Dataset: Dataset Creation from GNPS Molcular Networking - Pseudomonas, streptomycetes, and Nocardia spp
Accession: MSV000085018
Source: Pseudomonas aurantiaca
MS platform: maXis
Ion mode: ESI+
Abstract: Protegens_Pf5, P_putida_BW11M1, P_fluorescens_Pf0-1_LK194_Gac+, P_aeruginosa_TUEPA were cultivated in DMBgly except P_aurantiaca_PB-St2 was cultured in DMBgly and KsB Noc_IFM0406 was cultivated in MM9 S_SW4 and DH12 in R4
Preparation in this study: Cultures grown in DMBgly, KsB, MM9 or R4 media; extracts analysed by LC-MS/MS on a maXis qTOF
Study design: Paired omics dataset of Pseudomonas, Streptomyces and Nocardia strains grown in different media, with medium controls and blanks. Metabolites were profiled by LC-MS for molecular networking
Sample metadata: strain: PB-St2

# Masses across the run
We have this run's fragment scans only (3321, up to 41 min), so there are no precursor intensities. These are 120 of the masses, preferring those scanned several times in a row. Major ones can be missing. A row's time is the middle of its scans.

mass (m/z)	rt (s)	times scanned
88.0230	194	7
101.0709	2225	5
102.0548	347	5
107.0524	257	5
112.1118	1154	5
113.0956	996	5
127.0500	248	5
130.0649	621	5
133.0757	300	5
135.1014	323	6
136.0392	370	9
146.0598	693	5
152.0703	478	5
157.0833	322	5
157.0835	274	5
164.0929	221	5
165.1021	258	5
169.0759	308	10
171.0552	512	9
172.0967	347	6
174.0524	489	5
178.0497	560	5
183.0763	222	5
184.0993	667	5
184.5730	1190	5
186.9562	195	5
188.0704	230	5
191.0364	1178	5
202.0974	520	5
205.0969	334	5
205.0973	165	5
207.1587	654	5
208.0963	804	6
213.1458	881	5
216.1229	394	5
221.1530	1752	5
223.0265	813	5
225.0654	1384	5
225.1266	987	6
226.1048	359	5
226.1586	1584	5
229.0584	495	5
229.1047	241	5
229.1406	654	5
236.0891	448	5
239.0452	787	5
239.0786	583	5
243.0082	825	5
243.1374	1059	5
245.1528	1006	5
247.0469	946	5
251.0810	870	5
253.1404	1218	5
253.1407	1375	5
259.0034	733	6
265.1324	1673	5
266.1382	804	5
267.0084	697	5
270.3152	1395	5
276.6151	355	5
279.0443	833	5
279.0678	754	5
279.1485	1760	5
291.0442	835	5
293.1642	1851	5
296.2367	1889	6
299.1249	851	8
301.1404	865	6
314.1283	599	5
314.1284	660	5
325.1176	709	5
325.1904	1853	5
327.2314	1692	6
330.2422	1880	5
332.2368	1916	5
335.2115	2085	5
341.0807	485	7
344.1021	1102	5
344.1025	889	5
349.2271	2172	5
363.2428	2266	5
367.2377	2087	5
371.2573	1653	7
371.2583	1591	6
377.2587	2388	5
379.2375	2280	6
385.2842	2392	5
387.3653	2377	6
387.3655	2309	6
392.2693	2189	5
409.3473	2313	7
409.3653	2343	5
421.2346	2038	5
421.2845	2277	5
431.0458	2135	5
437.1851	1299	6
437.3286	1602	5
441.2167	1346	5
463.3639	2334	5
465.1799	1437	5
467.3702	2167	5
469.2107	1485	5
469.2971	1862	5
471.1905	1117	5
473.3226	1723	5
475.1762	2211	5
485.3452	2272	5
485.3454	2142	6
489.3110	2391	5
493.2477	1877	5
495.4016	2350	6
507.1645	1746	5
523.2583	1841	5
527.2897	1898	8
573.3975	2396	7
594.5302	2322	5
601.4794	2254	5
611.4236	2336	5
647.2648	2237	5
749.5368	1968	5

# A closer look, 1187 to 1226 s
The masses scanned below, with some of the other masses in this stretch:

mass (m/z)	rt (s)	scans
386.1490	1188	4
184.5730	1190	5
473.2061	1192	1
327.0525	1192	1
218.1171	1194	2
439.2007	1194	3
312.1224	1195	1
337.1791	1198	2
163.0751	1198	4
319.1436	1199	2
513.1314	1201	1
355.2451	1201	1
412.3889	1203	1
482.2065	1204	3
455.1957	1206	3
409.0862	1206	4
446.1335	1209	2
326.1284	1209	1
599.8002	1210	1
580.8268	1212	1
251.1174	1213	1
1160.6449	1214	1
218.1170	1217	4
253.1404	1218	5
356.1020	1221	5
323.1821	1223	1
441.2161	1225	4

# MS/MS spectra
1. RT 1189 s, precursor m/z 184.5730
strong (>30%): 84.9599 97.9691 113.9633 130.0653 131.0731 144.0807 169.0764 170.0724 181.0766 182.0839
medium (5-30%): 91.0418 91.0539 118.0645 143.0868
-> Not annotated.

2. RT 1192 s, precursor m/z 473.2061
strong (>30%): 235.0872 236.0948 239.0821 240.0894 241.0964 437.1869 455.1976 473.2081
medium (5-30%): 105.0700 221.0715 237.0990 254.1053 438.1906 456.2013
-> Likely formula C28H28N2O5 ([M+H]+, ion C28H29N2O5+).

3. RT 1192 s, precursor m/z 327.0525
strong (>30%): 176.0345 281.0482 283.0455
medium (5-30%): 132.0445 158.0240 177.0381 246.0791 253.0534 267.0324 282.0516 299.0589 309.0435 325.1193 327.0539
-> Losses from the precursor: H2O to 309.0435, CH2O2 to 281.0482, C2H4O2 to 267.0324, C2H2O3 to 253.0534.

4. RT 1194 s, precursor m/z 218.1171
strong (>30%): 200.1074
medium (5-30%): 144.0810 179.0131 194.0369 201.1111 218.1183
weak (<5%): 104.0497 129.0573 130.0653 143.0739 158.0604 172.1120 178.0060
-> Likely formula C13H15NO2 ([M+H]+, ion C13H16NO2+).
Structure candidates for C13H15NO2 [M+H]+, most likely first: 4-(1H-indol-3-yl)-3-methylbutanoic acid, CC(CC(=O)O)Cc1c[nH]c2ccccc12: 10% | 1-hydroxy-1-(1H-indol-3-yl)-3-methylbutan-2-one, CC(C)C(=O)C(O)c1c[nH]c2ccccc12: 10% | none of these: 80%

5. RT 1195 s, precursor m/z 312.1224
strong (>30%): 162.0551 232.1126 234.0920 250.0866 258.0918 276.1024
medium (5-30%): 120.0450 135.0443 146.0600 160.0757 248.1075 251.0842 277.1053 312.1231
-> Composition C18H18NO4+; not identified further.

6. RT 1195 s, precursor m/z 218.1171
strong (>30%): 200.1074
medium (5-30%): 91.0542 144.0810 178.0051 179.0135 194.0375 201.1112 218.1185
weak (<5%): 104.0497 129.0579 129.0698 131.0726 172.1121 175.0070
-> Likely formula C13H15NO2 ([M+H]+, ion C13H16NO2+).
Structure candidates for C13H15NO2 [M+H]+, most likely first: Securinine, O=C1C=C2C=CC3CC2(O1)C1CCCCN31: 7% | CC=C1CC2C(=O)n3cccc3C(O)C2C1: 3% | none of these: 90%

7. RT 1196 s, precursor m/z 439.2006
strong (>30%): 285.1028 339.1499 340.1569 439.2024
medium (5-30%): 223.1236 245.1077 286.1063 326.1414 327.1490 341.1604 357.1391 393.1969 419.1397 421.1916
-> Tentative formulas, best first: C20H31N4O5S+ 0.20. Losses from the precursor: CH2O2 to 393.1969.

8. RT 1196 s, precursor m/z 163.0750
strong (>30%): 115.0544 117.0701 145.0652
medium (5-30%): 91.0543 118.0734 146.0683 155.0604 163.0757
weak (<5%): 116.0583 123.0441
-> Likely formula C10H10O2 ([M+H]+, ion C10H11O2+).

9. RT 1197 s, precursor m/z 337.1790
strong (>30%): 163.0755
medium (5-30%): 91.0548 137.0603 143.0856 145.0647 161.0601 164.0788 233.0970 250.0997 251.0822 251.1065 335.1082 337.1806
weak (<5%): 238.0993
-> Likely formula C22H24O3 ([M+H]+, ion C22H25O3+).

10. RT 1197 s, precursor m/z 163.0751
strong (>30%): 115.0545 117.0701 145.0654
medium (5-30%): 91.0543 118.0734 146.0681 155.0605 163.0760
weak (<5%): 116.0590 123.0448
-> Likely formula C10H10O2 ([M+H]+, ion C10H11O2+).

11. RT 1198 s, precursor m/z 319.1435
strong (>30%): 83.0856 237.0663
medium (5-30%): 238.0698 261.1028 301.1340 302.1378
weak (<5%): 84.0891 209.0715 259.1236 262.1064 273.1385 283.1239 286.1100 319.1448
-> Tentatively O=C1c2ccccc2-c2onc3ccc(NCC4CCCC4)c1c23 or a related isomer (C20H18N2O2, [M+H]+).

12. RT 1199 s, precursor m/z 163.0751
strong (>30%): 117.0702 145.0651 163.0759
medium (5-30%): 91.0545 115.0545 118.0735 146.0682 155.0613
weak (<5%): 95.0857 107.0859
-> Likely formula C10H10O2 ([M+H]+, ion C10H11O2+).

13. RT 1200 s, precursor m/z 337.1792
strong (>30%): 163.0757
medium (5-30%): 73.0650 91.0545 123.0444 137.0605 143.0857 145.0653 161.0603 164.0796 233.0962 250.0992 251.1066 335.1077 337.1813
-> Ion formula probably C22H25O3+.

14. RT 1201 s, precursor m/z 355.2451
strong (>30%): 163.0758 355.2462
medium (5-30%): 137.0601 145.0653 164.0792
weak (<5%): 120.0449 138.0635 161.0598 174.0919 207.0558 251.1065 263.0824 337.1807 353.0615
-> Tentative formulas, best first: C20H35O5+ 0.10.

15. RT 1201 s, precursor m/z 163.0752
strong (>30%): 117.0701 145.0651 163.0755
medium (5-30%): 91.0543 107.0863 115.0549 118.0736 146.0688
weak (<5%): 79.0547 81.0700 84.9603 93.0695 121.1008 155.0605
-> Likely formula C10H10O2 ([M+H]+, ion C10H11O2+).

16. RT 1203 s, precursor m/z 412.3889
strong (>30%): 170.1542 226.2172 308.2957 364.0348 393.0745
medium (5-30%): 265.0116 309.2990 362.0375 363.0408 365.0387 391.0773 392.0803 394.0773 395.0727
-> Composition C24H50N3O2+; not identified further. A better scan would help confirm this. Much of the strong signal is not assigned to this ion.

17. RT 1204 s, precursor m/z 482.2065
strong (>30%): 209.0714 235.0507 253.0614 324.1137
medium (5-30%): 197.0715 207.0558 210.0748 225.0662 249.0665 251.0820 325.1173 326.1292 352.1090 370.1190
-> Likely formula C29H27N3O4 ([M+H]+, ion C29H28N3O4+).

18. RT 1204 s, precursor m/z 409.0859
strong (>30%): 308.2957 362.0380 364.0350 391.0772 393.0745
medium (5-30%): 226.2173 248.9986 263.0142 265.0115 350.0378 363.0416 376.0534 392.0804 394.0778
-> Losses from the precursor: H2O to 391.0772.

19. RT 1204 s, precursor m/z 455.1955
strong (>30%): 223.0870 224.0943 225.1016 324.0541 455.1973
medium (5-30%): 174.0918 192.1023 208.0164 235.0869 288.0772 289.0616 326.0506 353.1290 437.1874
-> Ion formula probably C28H27N2O4+. This ion alone may not settle the call.

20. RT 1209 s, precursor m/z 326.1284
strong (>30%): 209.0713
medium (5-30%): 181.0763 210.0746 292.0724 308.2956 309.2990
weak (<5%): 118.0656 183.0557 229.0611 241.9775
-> Tentative formulas, best first: C21H16N3O+ 0.13.

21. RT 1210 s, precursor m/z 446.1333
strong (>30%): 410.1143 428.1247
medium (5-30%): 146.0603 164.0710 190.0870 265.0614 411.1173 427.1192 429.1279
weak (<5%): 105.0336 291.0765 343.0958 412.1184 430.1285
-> Tentative formulas, best first: C21H21FN3O7+ 0.09. Losses from the precursor: H2O to 428.1247, 2 H2O to 410.1143.

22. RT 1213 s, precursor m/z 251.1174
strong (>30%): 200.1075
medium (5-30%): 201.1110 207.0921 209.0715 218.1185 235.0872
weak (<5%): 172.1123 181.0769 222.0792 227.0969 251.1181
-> Ion formula probably C16H15N2O+.

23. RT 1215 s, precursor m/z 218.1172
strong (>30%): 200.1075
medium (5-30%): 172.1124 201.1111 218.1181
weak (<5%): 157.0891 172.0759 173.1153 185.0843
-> Likely formula C13H15NO2 ([M+H]+, ion C13H16NO2+).
Structure candidates for C13H15NO2 [M+H]+, most likely first: 4-(1H-indol-3-yl)-3-methylbutanoic acid, CC(CC(=O)O)Cc1c[nH]c2ccccc12: 11% | 1-hydroxy-1-(1H-indol-3-yl)-3-methylbutan-2-one, CC(C)C(=O)C(O)c1c[nH]c2ccccc12: 11% | none of these: 78%

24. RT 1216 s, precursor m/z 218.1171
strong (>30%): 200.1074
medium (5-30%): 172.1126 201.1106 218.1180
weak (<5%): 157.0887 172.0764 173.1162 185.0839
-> Likely formula C13H15NO2 ([M+H]+, ion C13H16NO2+).
Structure candidates for C13H15NO2 [M+H]+, most likely first: 4-(1H-indol-3-yl)-3-methylbutanoic acid, CC(CC(=O)O)Cc1c[nH]c2ccccc12: 10% | 1-hydroxy-1-(1H-indol-3-yl)-3-methylbutan-2-one, CC(C)C(=O)C(O)c1c[nH]c2ccccc12: 10% | none of these: 80%

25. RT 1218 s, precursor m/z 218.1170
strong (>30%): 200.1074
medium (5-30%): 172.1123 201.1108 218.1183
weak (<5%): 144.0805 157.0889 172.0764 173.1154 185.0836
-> Likely formula C13H15NO2 ([M+H]+, ion C13H16NO2+).
Structure candidates for C13H15NO2 [M+H]+, most likely first: 4-(1H-indol-3-yl)-3-methylbutanoic acid, CC(CC(=O)O)Cc1c[nH]c2ccccc12: 10% | 1-hydroxy-1-(1H-indol-3-yl)-3-methylbutan-2-one, CC(C)C(=O)C(O)c1c[nH]c2ccccc12: 10% | none of these: 80%

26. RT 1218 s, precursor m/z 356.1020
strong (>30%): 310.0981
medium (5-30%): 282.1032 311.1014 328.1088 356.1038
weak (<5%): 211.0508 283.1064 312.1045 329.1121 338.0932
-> Likely formula C21H13N3O3 ([M+H]+, ion C21H14N3O3+).
Structure candidates for C21H13N3O3 [M+H]+, most likely first: Pityriacitrin B, O=C(O)c1cc2c([nH]c3ccccc32)c(C(=O)c2c[nH]c3ccccc23)n1: 43% | O=C(O)c1cc2c([nH]c3ccccc32)c(=O)c(-c2c[nH]c3ccccc23)n1: 10% | none of these: 47%

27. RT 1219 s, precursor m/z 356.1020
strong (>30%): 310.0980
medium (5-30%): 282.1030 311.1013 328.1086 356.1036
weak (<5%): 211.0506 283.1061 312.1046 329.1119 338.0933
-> Likely formula C21H13N3O3 ([M+H]+, ion C21H14N3O3+).
Structure candidates for C21H13N3O3 [M+H]+, most likely first: Pityriacitrin B, O=C(O)c1cc2c([nH]c3ccccc32)c(C(=O)c2c[nH]c3ccccc23)n1: 43% | O=C(O)c1cc2c([nH]c3ccccc32)c(=O)c(-c2c[nH]c3ccccc23)n1: 10% | none of these: 47%

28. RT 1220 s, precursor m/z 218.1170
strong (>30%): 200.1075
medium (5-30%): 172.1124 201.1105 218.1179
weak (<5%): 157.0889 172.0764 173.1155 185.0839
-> Likely formula C13H15NO2 ([M+H]+, ion C13H16NO2+).
Structure candidates for C13H15NO2 [M+H]+, most likely first: 4-(1H-indol-3-yl)-3-methylbutanoic acid, CC(CC(=O)O)Cc1c[nH]c2ccccc12: 10% | 1-hydroxy-1-(1H-indol-3-yl)-3-methylbutan-2-one, CC(C)C(=O)C(O)c1c[nH]c2ccccc12: 10% | none of these: 80%

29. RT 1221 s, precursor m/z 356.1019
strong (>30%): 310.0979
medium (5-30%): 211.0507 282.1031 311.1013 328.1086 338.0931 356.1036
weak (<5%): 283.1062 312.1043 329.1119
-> Likely formula C21H13N3O3 ([M+H]+, ion C21H14N3O3+).
Structure candidates for C21H13N3O3 [M+H]+, most likely first: Pityriacitrin B, O=C(O)c1cc2c([nH]c3ccccc32)c(C(=O)c2c[nH]c3ccccc23)n1: 43% | O=C(O)c1cc2c([nH]c3ccccc32)c(=O)c(-c2c[nH]c3ccccc23)n1: 10% | none of these: 47%

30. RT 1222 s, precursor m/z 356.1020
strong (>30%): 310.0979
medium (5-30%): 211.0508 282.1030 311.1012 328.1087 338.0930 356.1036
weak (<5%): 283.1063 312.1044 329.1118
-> Likely formula C21H13N3O3 ([M+H]+, ion C21H14N3O3+).
Structure candidates for C21H13N3O3 [M+H]+, most likely first: Pityriacitrin B, O=C(O)c1cc2c([nH]c3ccccc32)c(C(=O)c2c[nH]c3ccccc23)n1: 43% | O=C(O)c1cc2c([nH]c3ccccc32)c(=O)c(-c2c[nH]c3ccccc23)n1: 10% | none of these: 47%

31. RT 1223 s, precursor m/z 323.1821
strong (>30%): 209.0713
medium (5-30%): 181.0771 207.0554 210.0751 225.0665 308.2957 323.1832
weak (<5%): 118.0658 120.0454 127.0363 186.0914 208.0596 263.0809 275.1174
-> No confident match or formula.

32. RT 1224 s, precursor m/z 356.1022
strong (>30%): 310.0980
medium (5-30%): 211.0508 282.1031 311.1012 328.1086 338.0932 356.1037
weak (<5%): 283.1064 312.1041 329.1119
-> Likely formula C21H13N3O3 ([M+H]+, ion C21H14N3O3+).
Structure candidates for C21H13N3O3 [M+H]+, most likely first: Pityriacitrin B, O=C(O)c1cc2c([nH]c3ccccc32)c(C(=O)c2c[nH]c3ccccc23)n1: 43% | O=C(O)c1cc2c([nH]c3ccccc32)c(=O)c(-c2c[nH]c3ccccc23)n1: 10% | none of these: 47%

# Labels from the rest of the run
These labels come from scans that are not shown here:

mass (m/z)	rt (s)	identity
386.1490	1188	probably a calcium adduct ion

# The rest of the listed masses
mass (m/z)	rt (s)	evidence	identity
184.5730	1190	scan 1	no label
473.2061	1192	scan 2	probably C28H28N2O5 [M+H]+
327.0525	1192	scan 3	no label
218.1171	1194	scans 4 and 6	probably C13H15NO2 [M+H]+
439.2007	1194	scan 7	no label
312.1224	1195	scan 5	C18H18NO4+
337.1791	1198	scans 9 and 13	probably C22H24O3 [M+H]+
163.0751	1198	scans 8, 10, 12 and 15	probably C10H10O2 [M+H]+
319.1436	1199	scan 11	tentatively O=C1c2ccccc2-c2onc3ccc(NCC4CCCC4)c1c23 or an isomer, C20H18N2O2 [M+H]+
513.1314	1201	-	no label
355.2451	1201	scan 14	no label
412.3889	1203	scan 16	probably C24H50N3O2+ (the spectrum may be mixed)
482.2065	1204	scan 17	probably C29H27N3O4 [M+H]+
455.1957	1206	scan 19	tentatively C28H27N2O4+
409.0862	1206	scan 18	no label
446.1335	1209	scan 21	no label
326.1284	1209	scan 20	no label
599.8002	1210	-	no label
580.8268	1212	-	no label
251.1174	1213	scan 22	tentatively C16H15N2O+
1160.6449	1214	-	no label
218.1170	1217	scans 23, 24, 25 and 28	probably C13H15NO2 [M+H]+
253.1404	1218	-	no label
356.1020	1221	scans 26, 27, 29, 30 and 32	probably C21H13N3O3 [M+H]+
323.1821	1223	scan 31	no label
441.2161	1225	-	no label